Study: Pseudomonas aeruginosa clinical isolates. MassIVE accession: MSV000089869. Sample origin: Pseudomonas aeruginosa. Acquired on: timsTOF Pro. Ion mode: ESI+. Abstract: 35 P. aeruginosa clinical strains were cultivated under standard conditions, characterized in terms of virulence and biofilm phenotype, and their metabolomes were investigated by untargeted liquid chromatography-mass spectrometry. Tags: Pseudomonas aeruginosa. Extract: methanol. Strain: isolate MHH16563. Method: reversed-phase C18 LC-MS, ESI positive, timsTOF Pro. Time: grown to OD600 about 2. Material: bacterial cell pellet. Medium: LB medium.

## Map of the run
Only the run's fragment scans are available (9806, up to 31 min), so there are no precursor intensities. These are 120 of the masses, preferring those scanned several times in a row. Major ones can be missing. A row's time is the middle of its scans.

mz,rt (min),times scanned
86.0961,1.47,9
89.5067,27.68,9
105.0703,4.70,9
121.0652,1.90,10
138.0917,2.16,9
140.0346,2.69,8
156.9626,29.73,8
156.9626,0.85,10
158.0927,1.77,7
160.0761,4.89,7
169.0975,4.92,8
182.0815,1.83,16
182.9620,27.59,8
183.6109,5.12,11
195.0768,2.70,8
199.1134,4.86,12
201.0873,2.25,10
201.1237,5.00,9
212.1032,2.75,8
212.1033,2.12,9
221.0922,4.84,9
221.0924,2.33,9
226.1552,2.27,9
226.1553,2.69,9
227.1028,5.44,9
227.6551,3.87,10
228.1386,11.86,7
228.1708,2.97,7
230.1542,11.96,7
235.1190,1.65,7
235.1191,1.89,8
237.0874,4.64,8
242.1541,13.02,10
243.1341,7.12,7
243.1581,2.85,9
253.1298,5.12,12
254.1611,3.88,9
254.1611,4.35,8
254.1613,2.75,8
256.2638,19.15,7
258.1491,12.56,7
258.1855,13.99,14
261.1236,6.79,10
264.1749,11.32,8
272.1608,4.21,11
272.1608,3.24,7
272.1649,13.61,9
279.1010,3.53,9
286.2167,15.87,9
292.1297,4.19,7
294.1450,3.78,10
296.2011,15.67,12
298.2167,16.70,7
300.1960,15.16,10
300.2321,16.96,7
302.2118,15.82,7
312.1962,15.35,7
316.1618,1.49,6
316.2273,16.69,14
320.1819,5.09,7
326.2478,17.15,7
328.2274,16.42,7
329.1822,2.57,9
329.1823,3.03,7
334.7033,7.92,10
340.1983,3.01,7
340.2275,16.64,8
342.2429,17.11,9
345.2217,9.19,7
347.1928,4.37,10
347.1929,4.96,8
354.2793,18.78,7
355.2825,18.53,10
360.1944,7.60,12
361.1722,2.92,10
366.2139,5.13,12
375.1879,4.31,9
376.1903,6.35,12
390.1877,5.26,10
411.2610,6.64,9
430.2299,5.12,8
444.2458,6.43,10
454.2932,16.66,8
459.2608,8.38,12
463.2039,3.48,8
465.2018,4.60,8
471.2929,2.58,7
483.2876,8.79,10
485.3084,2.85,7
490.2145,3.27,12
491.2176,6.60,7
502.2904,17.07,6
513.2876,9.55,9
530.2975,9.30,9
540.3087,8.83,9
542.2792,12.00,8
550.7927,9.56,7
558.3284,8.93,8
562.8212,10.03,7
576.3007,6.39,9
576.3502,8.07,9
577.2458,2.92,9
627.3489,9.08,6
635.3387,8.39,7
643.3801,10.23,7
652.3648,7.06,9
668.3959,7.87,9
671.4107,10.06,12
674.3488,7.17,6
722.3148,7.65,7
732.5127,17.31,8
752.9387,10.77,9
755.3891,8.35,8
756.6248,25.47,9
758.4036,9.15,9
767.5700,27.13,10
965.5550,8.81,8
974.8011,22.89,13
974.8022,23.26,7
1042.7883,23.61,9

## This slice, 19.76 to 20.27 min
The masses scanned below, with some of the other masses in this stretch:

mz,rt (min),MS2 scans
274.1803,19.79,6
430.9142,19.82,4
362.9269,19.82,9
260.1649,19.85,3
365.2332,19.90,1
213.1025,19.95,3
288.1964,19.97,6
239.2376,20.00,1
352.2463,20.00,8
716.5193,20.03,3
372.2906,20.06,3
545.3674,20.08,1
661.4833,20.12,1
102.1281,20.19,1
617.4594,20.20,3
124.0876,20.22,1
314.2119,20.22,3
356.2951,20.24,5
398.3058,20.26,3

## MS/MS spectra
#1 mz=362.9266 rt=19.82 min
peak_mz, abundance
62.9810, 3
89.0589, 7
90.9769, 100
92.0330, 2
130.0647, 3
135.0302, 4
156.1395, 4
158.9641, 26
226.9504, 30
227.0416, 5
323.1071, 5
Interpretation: Reads as salt cluster ion.

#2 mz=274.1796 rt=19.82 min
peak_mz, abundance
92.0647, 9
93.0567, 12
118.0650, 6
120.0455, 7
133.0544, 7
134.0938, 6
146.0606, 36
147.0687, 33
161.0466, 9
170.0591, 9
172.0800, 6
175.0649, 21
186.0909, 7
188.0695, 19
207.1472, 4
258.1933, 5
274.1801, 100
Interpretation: Likely formula C17H23NO2 ([M+H]+, ion C17H24NO2+).
Peak formulas, by exact mass: 93.0567 = C6H7N+•; 118.0650 = C8H8N+; 120.0455 = C7H6NO+; 146.0606 = C9H8NO+; 147.0687 = C9H9NO+•; 161.0466 = C9H7NO2+•; 186.0909 = C12H12NO+ loss of C5H12O; 274.1801 = precursor
Ranked candidates for C17H23NO2 [M+H]+: 3-hydroxy-2-octyl-1H-quinolin-4-one, CCCCCCCCc1nc2ccccc2c(O)c1O (in silico), p=0.10; 4-hydroxy-3-octyl-1H-quinolin-2-one, CCCCCCCCc1c(O)c2ccccc2[nH]c1=O, p=0.05; 2-heptyl-1-methoxy-4(1H)-quinolinone, CCCCCCCc1cc(=O)c2ccccc2n1OC, p=0.04; something else, p=0.81

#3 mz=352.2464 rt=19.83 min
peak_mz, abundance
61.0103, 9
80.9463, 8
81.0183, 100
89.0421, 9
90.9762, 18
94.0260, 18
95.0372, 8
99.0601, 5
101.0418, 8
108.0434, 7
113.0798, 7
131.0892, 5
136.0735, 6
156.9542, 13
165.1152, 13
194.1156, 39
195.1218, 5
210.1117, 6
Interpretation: Likely formula C18H35NO4 ([M+Na]+, ion C18H35NNaO4+). This scan alone may not settle the call.
Peak formulas, by exact mass: 94.0260 = C3H5NNaO+; 136.0735 = C6H11NNaO+; 165.1152 = C10H15NO+•; 194.1156 = C9H17NNaO2+
Ranked candidates for C18H35NO4 [M+Na]+: CCCCCCCCC1OOC(CCCCCCCC(N)=O)O1 (in silico), p=0.11; something else, p=0.89

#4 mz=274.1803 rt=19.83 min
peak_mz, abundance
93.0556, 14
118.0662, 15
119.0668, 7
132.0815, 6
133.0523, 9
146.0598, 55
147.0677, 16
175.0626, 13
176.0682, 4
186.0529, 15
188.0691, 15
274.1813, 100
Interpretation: Likely formula C17H23NO2 ([M+H]+, ion C17H24NO2+).
Peak formulas, by exact mass: 118.0662 = C8H8N+; 132.0815 = C9H10N+; 133.0523 = C8H7NO+•; 146.0598 = C9H8NO+; 147.0677 = C9H9NO+•; 175.0626 = C10H9NO2+•; 274.1813 = precursor

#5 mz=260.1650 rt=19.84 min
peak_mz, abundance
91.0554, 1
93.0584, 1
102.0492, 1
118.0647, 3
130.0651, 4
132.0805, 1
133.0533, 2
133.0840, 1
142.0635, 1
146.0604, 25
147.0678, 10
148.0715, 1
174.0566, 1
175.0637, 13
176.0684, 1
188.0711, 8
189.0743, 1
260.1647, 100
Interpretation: Neutral formula C16H21NO2 ([M+H]+); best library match 2-heptyl-3-hydroxy-4(1H)-Quinolone, SMILES CCCCCCCc1[nH]c2ccccc2c(=O)c1O.
Peak formulas, by exact mass: 118.0647 = C8H8N+; 130.0651 = C9H8N+; 146.0604 = C9H8NO+; 147.0678 = C9H9NO+•; 175.0637 = C10H9NO2+•; 188.0711 = C11H10NO2+ from *CCc1[nH]c2ccccc2c(=O)c1O; 260.1647 = precursor

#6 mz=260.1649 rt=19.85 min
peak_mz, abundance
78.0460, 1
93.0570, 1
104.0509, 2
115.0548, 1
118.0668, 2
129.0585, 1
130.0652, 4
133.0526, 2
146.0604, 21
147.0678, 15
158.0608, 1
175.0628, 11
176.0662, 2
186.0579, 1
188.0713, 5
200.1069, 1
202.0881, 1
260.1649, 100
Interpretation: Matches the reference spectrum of 2-heptyl-3-hydroxy-4(1H)-Quinolone. Formula C16H21NO2, ion [M+H]+, structure CCCCCCCc1[nH]c2ccccc2c(=O)c1O.
Peak formulas, by exact mass: 130.0652 = C9H8N+; 146.0604 = C9H8NO+; 147.0678 = C9H9NO+•; 175.0628 = C10H9NO2+•; 188.0713 = C11H10NO2+ from *CCc1[nH]c2ccccc2c(=O)c1O; 260.1649 = precursor

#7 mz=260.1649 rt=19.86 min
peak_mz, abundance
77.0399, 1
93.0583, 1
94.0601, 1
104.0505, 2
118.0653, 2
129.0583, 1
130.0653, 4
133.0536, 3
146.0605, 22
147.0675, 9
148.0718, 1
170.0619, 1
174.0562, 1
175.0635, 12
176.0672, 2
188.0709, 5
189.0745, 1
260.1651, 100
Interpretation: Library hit: 2-heptyl-3-hydroxy-4(1H)-Quinolone; C16H21NO2; [M+H]+; CCCCCCCc1[nH]c2ccccc2c(=O)c1O.
Peak formulas, by exact mass: 104.0505 = C7H6N+; 118.0653 = C8H8N+; 130.0653 = C9H8N+; 146.0605 = C9H8NO+; 147.0675 = C9H9NO+•; 174.0562 = C10H8NO2+ from *Cc1[nH]c2ccccc2c(=O)c1O; 175.0635 = C10H9NO2+•; 188.0709 = C11H10NO2+ from *CCc1[nH]c2ccccc2c(=O)c1O; 260.1651 = precursor

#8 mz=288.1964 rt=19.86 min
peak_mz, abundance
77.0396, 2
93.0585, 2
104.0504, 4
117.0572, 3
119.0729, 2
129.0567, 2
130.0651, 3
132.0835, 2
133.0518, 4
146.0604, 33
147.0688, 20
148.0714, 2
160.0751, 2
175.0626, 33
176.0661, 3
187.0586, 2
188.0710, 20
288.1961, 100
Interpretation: Ion formula C18H26NO2+; adduct and structure open.
Peak formulas, by exact mass: 77.0396 = C6H5+; 104.0504 = C7H6N+; 130.0651 = C9H8N+; 133.0518 = C8H7NO+•; 146.0604 = C9H8NO+; 147.0688 = C9H9NO+•; 160.0751 = C10H10NO+; 175.0626 = C10H9NO2+•; 188.0710 = C11H10NO2+; 288.1961 = precursor

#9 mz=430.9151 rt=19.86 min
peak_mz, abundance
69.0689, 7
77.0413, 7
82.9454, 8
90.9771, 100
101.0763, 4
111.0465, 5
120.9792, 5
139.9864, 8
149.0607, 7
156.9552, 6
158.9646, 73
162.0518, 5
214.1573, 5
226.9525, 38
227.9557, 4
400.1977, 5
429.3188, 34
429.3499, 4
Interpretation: Reads as salt cluster ion.

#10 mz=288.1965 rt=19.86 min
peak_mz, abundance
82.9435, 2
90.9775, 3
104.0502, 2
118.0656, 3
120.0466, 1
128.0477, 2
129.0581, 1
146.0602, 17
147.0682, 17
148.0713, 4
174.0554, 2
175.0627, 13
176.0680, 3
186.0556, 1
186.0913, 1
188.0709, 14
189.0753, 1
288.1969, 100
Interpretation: Ion formula C18H26NO2+; adduct and structure open.
Peak formulas, by exact mass: 104.0502 = C7H6N+; 118.0656 = C8H8N+; 146.0602 = C9H8NO+; 147.0682 = C9H9NO+•; 174.0554 = C10H8NO2+; 175.0627 = C10H9NO2+•; 186.0913 = C12H12NO+; 188.0709 = C11H10NO2+; 288.1969 = precursor

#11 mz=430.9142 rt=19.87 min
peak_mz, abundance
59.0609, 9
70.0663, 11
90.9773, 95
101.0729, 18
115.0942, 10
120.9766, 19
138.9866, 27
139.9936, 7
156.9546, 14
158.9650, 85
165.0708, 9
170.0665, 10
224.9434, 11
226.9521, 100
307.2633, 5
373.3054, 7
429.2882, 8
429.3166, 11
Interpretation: Reads as salt cluster ion.

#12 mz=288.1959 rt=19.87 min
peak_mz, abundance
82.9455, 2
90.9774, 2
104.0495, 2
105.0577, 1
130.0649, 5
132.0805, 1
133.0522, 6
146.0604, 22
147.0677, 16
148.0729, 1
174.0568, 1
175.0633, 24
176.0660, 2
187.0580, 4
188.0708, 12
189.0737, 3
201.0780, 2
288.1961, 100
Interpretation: Ion formula C18H26NO2+; adduct and structure open. Class: Quinolines and derivatives.
Peak formulas, by exact mass: 104.0495 = C7H6N+; 130.0649 = C9H8N+; 132.0805 = C9H10N+; 133.0522 = C8H7NO+•; 146.0604 = C9H8NO+; 147.0677 = C9H9NO+•; 175.0633 = C10H9NO2+•; 188.0708 = C11H10NO2+; 288.1961 = precursor

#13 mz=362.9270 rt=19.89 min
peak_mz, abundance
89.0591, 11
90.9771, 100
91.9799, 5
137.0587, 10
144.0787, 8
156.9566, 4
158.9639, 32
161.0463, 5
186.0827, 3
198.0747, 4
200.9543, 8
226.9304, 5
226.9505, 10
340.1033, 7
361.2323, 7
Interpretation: Reads as salt cluster ion. This scan alone may not settle the call.

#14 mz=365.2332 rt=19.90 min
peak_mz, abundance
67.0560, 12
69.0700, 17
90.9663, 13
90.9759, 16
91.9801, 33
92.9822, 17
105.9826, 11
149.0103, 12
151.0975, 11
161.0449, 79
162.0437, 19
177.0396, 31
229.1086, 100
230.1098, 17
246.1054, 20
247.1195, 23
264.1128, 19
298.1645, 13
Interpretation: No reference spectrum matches. Formula: undetermined. By mass alone: 161.0449 C6H9O5+, 69.0700 C5H9+.

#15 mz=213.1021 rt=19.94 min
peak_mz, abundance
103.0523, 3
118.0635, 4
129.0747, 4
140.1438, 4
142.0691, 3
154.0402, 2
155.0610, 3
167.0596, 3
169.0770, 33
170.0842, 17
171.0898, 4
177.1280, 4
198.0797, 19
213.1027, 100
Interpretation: Likely formula C13H12N2O ([M+H]+, ion C13H13N2O+). This scan alone may not settle the call.
Peak formulas, by exact mass: 155.0610 = C10H7N2+ loss of C3H6O; 169.0770 = C11H9N2+ loss of C2H4O; 170.0842 = C11H10N2+•; 198.0797 = C12H10N2O+•; 213.1027 = precursor
Ranked candidates for C13H12N2O [M+H]+: Harmine, COc1ccc2c(c1)[nH]c1c(C)nccc12, p=0.31; 6-Methoxyharman, COc1ccc2[nH]c3c(C)nccc3c2c1, p=0.08; something else, p=0.61

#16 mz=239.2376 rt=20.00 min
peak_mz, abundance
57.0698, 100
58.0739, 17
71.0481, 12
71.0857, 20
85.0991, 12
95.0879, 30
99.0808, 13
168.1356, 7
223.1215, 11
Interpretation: Likely formula C16H32O2 ([M+H-H2O]+, ion C16H31O+). Class: Fatty Acyls. This scan alone may not settle the call.
Peak formulas, by exact mass: 57.0698 = C4H9+; 71.0857 = C5H11+; 99.0808 = C6H11O+

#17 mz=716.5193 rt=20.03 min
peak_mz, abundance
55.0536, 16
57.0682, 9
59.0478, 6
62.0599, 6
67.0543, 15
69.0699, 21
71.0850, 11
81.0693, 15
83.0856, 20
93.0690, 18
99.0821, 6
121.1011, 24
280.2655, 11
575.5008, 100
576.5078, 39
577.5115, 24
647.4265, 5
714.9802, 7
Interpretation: [M+H]+ of PE 34:2, C39H74NO8P (rule-based lipid annotation).
Peak formulas, by exact mass: 55.0536 = C4H7+; 62.0599 = C2H8NO+; 67.0543 = C5H7+; 69.0699 = C5H9+; 71.0850 = C5H11+; 81.0693 = C6H9+; 83.0856 = C6H11+; 121.1011 = C9H13+

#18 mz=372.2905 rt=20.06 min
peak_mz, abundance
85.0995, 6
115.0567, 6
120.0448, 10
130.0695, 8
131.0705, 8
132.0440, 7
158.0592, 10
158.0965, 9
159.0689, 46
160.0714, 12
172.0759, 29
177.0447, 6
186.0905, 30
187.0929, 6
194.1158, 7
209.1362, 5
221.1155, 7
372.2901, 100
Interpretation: Ion formula probably C24H38NO2+.

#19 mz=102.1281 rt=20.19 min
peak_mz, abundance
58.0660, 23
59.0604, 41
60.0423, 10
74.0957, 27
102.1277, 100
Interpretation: Ion formula C6H16N+; adduct and structure open. This scan alone may not settle the call.

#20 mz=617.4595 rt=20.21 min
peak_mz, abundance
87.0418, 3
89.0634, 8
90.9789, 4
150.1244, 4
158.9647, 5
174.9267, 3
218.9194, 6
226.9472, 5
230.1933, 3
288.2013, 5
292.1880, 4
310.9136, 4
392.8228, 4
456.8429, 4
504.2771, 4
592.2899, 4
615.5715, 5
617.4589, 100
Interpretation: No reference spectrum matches. Formula: undetermined. By mass alone: 150.1244 C5H16N3O2+.

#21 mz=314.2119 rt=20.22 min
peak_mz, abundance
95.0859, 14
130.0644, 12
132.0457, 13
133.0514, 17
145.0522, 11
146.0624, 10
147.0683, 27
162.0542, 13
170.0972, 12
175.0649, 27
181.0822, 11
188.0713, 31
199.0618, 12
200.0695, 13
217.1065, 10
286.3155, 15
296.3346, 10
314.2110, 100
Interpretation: Likely formula C20H27NO2 ([M+H]+, ion C20H28NO2+).

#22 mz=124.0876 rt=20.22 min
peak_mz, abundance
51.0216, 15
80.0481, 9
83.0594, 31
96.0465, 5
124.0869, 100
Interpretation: Ion formula probably C6H10N3+. This scan alone may not settle the call.

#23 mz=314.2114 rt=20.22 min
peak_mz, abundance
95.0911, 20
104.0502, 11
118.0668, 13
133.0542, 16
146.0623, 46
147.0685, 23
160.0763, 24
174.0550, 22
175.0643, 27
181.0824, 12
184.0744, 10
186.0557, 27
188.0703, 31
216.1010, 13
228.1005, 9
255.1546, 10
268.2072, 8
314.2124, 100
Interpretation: Likely formula C20H27NO2 ([M+H]+, ion C20H28NO2+).

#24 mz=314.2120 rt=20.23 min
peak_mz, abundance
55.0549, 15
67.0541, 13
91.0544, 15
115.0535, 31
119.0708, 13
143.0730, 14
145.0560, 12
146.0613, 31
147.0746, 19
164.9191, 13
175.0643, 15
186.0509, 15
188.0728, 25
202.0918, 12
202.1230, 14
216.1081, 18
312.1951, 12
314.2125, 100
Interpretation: Ion formula C20H28NO2+; adduct and structure open. This scan alone may not settle the call.

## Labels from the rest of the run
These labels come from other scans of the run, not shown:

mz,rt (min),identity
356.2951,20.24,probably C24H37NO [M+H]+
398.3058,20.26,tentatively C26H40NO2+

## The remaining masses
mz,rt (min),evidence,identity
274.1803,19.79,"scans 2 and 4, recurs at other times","probably C17H23NO2 [M+H]+ (perhaps background, or a peak's tail)"
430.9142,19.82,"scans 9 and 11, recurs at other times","probably a salt cluster ion (perhaps background, or a peak's tail)"
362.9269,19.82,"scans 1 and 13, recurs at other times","probably a salt cluster ion (perhaps background, or a peak's tail)"
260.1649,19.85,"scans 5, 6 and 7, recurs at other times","putatively 2-heptyl-3-hydroxy-4(1H)-Quinolone, C16H21NO2 [M+H]+ (perhaps background, or a peak's tail)"
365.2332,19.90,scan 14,not assigned
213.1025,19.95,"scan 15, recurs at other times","probably C13H12N2O [M+H]+ (perhaps background, or a peak's tail)"
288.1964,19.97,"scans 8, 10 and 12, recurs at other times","C18H26NO2+ (perhaps background, or a peak's tail)"
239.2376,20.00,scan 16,probably C16H32O2 [M+H-H2O]+
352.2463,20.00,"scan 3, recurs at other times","probably C18H35NO4 [M+Na]+ (perhaps background, or a peak's tail)"
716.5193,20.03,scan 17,"PE 34:2, C39H74NO8P [M+H]+"
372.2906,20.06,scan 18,tentatively C24H38NO2+
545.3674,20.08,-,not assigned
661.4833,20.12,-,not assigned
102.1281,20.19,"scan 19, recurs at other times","probably C6H16N+ (perhaps background, or a peak's tail)"
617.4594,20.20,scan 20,not assigned
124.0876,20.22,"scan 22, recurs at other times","tentatively C6H10N3+ (perhaps background, or a peak's tail)"
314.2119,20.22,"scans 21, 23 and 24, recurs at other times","probably C20H27NO2 [M+H]+ (perhaps background, or a peak's tail)"